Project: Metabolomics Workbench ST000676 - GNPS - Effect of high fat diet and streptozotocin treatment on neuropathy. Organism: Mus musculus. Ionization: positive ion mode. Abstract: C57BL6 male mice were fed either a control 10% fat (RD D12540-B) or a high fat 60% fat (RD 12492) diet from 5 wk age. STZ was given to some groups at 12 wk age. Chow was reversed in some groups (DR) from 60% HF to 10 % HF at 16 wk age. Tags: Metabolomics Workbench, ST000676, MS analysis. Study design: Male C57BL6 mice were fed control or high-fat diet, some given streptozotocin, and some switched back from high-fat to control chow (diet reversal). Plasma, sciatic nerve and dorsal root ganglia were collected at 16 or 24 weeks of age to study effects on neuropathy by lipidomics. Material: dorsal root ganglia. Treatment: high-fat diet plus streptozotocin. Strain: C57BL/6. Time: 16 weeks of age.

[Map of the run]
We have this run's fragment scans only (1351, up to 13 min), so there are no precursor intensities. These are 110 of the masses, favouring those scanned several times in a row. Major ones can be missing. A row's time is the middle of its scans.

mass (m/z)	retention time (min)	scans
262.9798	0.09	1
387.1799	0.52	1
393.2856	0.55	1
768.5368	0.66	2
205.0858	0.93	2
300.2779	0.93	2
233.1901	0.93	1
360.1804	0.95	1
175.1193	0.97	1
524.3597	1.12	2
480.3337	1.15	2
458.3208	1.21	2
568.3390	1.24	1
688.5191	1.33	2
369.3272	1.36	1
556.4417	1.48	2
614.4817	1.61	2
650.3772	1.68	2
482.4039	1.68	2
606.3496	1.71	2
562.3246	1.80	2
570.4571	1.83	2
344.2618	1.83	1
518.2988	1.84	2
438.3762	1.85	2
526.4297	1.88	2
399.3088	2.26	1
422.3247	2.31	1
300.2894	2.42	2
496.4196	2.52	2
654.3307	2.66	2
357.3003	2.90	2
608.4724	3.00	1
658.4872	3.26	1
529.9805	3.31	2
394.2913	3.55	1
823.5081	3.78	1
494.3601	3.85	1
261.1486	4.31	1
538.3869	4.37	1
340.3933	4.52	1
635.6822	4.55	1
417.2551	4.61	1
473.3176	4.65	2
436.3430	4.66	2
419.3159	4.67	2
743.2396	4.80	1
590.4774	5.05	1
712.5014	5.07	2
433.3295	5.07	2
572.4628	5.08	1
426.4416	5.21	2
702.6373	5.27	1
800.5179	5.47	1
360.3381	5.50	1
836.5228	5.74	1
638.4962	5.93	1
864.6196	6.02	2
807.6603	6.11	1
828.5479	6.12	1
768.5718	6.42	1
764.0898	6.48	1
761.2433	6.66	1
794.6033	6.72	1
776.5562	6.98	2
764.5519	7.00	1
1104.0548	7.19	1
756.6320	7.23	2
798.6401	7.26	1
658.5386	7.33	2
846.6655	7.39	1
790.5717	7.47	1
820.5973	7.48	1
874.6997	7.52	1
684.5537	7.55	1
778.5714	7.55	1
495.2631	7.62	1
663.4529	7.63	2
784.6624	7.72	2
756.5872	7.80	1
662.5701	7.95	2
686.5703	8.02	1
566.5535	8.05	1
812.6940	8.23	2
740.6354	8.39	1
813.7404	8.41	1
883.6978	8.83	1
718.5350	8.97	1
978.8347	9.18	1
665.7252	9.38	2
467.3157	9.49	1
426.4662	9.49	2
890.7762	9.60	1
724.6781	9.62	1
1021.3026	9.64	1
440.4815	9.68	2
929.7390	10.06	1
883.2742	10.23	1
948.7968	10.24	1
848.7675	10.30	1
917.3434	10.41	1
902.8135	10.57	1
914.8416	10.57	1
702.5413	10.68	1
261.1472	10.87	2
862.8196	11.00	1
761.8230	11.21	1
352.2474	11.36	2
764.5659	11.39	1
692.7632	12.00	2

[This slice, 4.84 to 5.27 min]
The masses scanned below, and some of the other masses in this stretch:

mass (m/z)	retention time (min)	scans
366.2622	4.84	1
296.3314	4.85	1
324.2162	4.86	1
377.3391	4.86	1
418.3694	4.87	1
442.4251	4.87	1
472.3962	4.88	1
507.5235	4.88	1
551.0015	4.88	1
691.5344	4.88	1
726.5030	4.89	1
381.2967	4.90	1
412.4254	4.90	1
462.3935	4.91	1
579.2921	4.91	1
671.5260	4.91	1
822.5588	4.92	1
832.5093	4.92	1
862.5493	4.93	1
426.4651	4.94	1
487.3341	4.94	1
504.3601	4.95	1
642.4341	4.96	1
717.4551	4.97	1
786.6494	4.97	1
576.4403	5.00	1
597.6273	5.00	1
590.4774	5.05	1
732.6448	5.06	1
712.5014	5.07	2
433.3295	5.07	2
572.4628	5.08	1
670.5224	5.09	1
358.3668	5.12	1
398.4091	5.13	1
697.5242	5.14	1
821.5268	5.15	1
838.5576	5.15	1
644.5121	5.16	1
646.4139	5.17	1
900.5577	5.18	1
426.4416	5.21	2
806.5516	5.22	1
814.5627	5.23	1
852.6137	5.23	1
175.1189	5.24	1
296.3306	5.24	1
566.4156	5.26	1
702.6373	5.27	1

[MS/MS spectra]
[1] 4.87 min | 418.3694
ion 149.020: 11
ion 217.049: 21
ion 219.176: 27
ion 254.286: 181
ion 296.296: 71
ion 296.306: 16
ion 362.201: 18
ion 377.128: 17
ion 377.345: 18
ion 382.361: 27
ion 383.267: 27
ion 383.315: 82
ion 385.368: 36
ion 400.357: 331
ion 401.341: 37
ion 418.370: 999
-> Ranked ion formulas (unconfirmed): C27H48NO2+ 0.89. The first would be C27H47NO2 as [M+H]+. Under C27H48NO2+: fragment formulas: 401.341 C27H45O2+, 400.357 C27H46NO+, 377.345 C25H45O2+, 296.296 C19H38NO+, 254.286 C17H36N+. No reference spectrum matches.

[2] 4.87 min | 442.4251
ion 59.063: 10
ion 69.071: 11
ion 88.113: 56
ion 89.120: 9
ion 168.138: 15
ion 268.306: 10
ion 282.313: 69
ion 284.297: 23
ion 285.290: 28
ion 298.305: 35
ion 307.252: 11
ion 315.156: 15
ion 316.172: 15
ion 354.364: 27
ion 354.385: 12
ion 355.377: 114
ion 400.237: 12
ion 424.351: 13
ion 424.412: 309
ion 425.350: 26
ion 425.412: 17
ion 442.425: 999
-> Probably Cer 27:0;O2, C27H55NO3, as [M+H]+. A better scan would help confirm this. Estimated probability 0.74.
Fragment ions: 442.425 = precursor; 424.412 = C27H54NO2+ loss of H2O; 284.297 = C18H38NO+; 168.138 = C10H18NO+; 88.113 = C5H14N+

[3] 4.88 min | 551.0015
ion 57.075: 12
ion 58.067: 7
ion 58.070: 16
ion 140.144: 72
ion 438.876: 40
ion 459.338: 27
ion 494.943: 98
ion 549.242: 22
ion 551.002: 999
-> Mass differences fit C4H8 to 494.943. Fragments with one fitting formula: 140.144 C9H18N+. No formula scored well. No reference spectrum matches.

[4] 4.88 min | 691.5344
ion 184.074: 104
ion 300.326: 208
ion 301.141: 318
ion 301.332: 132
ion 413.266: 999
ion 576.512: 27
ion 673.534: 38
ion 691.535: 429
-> Ranked ion formulas (unconfirmed): C39H71N4O6+ 0.10. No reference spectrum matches.

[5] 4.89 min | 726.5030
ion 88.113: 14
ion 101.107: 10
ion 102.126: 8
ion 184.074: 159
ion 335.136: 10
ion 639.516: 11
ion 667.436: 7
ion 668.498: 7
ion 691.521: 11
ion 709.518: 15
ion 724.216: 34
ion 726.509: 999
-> C40H73NO8P+; most likely C40H72NO8P as [M+H]+. No structure assigned. Estimated probability 0.81.
Fragment ions: 726.509 = precursor; 668.498 = C38H71NO6P+ loss of C2H2O2; 667.436 = C37H64O8P+ loss of C3H9N; 102.126 = C6H16N+; 88.113 = C5H14N+

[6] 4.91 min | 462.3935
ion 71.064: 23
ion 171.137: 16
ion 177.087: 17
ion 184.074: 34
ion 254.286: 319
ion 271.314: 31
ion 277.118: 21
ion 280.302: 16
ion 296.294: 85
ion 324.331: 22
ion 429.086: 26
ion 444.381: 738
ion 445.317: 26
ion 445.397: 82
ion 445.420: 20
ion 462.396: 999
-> C29H52NO3+; most likely C29H51NO3 as [M+H]+. No structure assigned. Estimated probability 0.71.
Fragment ions: 462.396 = precursor; 444.381 = C29H50NO2+ loss of H2O; 296.294 = C19H38NO+; 254.286 = C17H36N+

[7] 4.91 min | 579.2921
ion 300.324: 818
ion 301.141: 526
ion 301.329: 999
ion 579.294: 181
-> Best ion formula, uncertain: C32H44NaO8+. A better scan would help confirm this. Much of the strong signal is not assigned to this ion.

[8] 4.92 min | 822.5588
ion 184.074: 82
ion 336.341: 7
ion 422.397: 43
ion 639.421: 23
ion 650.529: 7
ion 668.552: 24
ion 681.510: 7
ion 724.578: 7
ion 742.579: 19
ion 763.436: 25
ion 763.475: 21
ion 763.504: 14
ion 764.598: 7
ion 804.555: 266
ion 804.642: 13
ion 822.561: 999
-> C46H81NO9P+; most likely C46H80NO9P as [M+H]+. No structure assigned. Estimated probability 0.90.
Fragment ions: 822.561 = precursor; 804.555 = C46H79NO8P+ loss of H2O; 422.397 = C27H52NO2+

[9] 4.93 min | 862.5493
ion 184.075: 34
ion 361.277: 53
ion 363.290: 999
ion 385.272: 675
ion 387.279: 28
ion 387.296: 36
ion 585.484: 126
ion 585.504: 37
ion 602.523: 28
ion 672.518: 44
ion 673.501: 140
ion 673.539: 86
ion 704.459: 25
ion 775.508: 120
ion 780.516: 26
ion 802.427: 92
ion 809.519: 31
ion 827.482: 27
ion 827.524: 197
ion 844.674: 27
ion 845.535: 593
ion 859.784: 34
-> Best ion formula, uncertain: C48H81NO10P+.
Fragment ions: 845.535 = C48H78O10P+ loss of NH3; 827.524 = C48H76O9P+ loss of H2O + NH3; 673.539 = C42H73O6+; 363.290 = C23H39O3+

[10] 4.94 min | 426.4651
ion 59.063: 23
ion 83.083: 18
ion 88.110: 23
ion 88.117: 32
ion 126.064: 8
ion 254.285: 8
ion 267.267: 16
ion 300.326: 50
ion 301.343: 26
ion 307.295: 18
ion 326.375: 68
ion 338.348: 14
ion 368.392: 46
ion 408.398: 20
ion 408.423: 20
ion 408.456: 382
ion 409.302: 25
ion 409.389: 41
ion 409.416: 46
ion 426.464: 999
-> Mass differences fit H2O to 408.456. Ranked ion formulas (unconfirmed): C28H60NO+ 0.56. The first would be C28H59NO as [M+H]+. Under C28H60NO+: fragment formulas: 408.456 C28H58N+, 300.326 C19H42NO+. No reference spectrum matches.

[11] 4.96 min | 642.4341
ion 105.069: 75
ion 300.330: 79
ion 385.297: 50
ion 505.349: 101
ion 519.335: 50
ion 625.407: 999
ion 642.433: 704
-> Best ion formula, uncertain: C38H60NO7+. Estimated probability 0.51.
Fragment ions: 642.433 = precursor; 625.407 = C38H57O7+ loss of NH3; 519.335 = C30H47O7+; 505.349 = C30H49O6+; 385.297 = C22H41O5+; 105.069 = C8H9+
Chance of each structure for C38H56O7 [M+NH4]+: CCCCCCCCCCCCCCCC(=O)OCC(O)C1OC(c2ccc(C)cc2)OC2COC(c3ccc(C)cc3)OC21 (in silico) (0.10); something else (0.90)

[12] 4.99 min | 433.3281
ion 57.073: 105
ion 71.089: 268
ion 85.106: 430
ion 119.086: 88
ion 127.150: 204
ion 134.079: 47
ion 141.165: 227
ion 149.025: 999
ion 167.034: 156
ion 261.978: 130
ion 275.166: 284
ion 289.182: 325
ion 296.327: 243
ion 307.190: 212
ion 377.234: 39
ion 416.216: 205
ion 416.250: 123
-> Ion formula C27H45O4+; adduct and structure open. A better scan would help confirm this.

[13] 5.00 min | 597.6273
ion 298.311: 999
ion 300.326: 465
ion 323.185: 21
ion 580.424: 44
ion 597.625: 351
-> Ranked ion formulas (unconfirmed): C38H81N2O2+ 0.33. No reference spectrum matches.

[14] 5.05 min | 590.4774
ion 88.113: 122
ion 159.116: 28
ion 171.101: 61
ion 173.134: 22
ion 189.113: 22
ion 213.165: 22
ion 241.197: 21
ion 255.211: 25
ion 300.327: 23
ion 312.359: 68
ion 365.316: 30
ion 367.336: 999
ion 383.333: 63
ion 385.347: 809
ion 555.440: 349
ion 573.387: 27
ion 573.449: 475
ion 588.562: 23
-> Best ion formula, uncertain: C33H68NO5S+. A better scan would help confirm this.

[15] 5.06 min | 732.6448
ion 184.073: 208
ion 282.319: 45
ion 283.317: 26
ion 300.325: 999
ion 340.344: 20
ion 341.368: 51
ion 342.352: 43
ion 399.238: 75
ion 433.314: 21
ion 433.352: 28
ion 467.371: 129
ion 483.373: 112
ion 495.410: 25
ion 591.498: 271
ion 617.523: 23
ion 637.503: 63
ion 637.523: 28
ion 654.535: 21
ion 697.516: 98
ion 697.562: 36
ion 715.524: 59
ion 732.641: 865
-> Ranked ion formulas (unconfirmed): C46H86NO5+ 0.17. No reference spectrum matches.

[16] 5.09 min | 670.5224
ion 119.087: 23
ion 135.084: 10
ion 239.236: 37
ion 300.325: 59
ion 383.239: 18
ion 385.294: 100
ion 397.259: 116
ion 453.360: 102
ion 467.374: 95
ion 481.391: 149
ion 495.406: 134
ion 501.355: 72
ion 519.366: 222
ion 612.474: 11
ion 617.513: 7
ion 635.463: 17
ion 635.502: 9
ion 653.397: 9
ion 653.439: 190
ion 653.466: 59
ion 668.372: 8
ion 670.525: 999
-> Best ion formula, uncertain: C38H72NO8+. Estimated probability 0.59.
Fragment ions: 670.525 = precursor; 495.406 = C30H55O5+; 481.391 = C29H53O5+; 467.374 = C28H51O5+; 453.360 = C27H49O5+; 397.259 = C22H37O6+; 385.294 = C22H41O5+; 300.325 = C19H42NO+; 239.236 = C16H31O+; 119.087 = C9H11+

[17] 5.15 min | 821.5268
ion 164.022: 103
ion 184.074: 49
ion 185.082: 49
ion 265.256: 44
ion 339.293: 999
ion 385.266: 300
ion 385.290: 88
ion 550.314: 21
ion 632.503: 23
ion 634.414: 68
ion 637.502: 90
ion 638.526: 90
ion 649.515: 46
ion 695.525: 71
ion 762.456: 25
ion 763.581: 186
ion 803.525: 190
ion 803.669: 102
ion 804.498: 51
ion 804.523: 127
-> Best ion formula, uncertain: C46H78O10P+. A better scan would help confirm this.

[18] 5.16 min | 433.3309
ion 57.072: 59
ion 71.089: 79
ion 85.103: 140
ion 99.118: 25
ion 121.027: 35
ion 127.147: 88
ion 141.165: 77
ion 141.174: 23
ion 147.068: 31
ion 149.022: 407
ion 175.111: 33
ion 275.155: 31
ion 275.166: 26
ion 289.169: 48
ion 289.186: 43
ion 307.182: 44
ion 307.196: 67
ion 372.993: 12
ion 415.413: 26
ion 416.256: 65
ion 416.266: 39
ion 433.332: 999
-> C27H45O4+; most likely C27H44O4 as [M+H]+. No structure assigned. Estimated probability 0.92. Likely class: Benzene and substituted derivatives. A better scan would help confirm this.
Fragment ions: 433.332 = precursor; 275.166 = C17H23O3+; 175.111 = C12H15O+; 149.022 = C8H5O3+; 141.165 = C10H21+; 127.147 = C9H19+; 121.027 = C7H5O2+; 99.118 = C7H15+
Chance of each structure for C27H44O4 [M+H]+: 2-O-decyl 1-O-nonyl benzene-1,2-dicarboxylate, CCCCCCCCCCOC(=O)c1ccccc1C(=O)OCCCCCCCCC (0.13); something else (0.87)

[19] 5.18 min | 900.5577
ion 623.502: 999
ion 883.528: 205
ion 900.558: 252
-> C47H83NO13P+; most likely C47H79O13P as [M+NH4]+. No structure assigned. Estimated probability 0.90.
Fragment ions: 900.558 = precursor; 883.528 = C47H80O13P+ loss of NH3

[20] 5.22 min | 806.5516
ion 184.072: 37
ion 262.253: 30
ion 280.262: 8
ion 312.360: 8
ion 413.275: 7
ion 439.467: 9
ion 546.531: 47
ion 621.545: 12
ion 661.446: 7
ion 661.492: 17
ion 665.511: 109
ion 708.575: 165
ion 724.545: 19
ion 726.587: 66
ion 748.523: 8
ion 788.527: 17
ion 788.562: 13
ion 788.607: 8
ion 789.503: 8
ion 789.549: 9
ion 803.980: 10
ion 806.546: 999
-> Mass differences fit HPO3 to 726.587, H3PO4 to 708.575. No formula scored well. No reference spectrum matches.

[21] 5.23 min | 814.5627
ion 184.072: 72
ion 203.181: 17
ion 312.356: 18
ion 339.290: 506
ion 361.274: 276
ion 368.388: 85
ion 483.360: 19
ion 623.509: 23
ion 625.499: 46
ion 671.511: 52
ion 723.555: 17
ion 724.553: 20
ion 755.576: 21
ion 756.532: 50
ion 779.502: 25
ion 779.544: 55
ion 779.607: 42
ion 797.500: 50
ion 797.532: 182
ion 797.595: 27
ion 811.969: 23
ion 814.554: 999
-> Best ion formula, uncertain: C44H81NO10P+. Estimated probability 0.59.
Fragment ions: 814.554 = precursor; 797.532 = C44H78O10P+ loss of NH3; 368.388 = C24H50NO+; 361.274 = C23H37O3+; 339.290 = C21H39O3+; 184.072 = C5H15NO4P+

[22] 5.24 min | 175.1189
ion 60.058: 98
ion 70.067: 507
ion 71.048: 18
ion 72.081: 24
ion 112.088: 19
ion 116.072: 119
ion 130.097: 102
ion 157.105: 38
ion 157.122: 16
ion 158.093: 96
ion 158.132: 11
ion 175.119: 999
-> Ion formula C6H15N4O2+; adduct and structure open. A better scan would help confirm this.

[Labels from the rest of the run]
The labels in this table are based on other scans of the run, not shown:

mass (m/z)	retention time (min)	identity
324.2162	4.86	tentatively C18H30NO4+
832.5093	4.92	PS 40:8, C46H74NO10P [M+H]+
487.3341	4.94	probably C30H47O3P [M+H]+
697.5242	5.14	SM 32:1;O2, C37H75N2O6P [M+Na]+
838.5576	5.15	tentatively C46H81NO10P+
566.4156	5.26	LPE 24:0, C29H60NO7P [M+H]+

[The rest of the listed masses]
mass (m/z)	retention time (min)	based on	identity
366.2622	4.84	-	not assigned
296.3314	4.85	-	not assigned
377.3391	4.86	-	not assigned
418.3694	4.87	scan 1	not assigned
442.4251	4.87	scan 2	likely Cer 27:0;O2, C27H55NO3 [M+H]+
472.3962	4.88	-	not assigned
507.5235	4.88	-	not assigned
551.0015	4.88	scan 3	not assigned
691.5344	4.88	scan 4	not assigned
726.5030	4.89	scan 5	probably C40H72NO8P [M+H]+
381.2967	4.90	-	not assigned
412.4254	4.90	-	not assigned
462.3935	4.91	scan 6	probably C29H51NO3 [M+H]+
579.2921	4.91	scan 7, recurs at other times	tentatively C32H44NaO8+ (the spectrum may be mixed) (perhaps background, or a peak's tail)
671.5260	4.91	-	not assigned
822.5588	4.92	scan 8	probably C46H80NO9P [M+H]+
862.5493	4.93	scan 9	tentatively C48H81NO10P+
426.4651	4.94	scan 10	not assigned
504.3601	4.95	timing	probably [M+NH4]+ of the molecule that gives 487.3341 (C30H47O3P)
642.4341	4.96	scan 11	tentatively C38H60NO7+
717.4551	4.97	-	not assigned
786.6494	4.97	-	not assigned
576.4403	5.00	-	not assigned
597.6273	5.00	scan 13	not assigned
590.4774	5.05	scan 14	tentatively C33H68NO5S+
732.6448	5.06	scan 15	not assigned
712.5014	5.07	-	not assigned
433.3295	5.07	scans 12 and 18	probably C27H44O4 [M+H]+
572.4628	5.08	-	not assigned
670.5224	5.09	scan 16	tentatively C38H72NO8+
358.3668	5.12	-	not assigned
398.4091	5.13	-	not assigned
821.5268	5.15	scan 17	tentatively C46H78O10P+
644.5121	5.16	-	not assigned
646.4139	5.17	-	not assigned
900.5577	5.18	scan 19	probably C47H79O13P [M+NH4]+
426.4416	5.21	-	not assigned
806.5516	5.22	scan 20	not assigned
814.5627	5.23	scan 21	tentatively C44H81NO10P+
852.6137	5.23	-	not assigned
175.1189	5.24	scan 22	probably C6H15N4O2+
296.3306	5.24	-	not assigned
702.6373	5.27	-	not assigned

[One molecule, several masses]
- At 4.94 min, 2 masses probably come from one molecule, C30H47O3P: 487.3341 [M+H]+ and 504.3601 [M+NH4]+.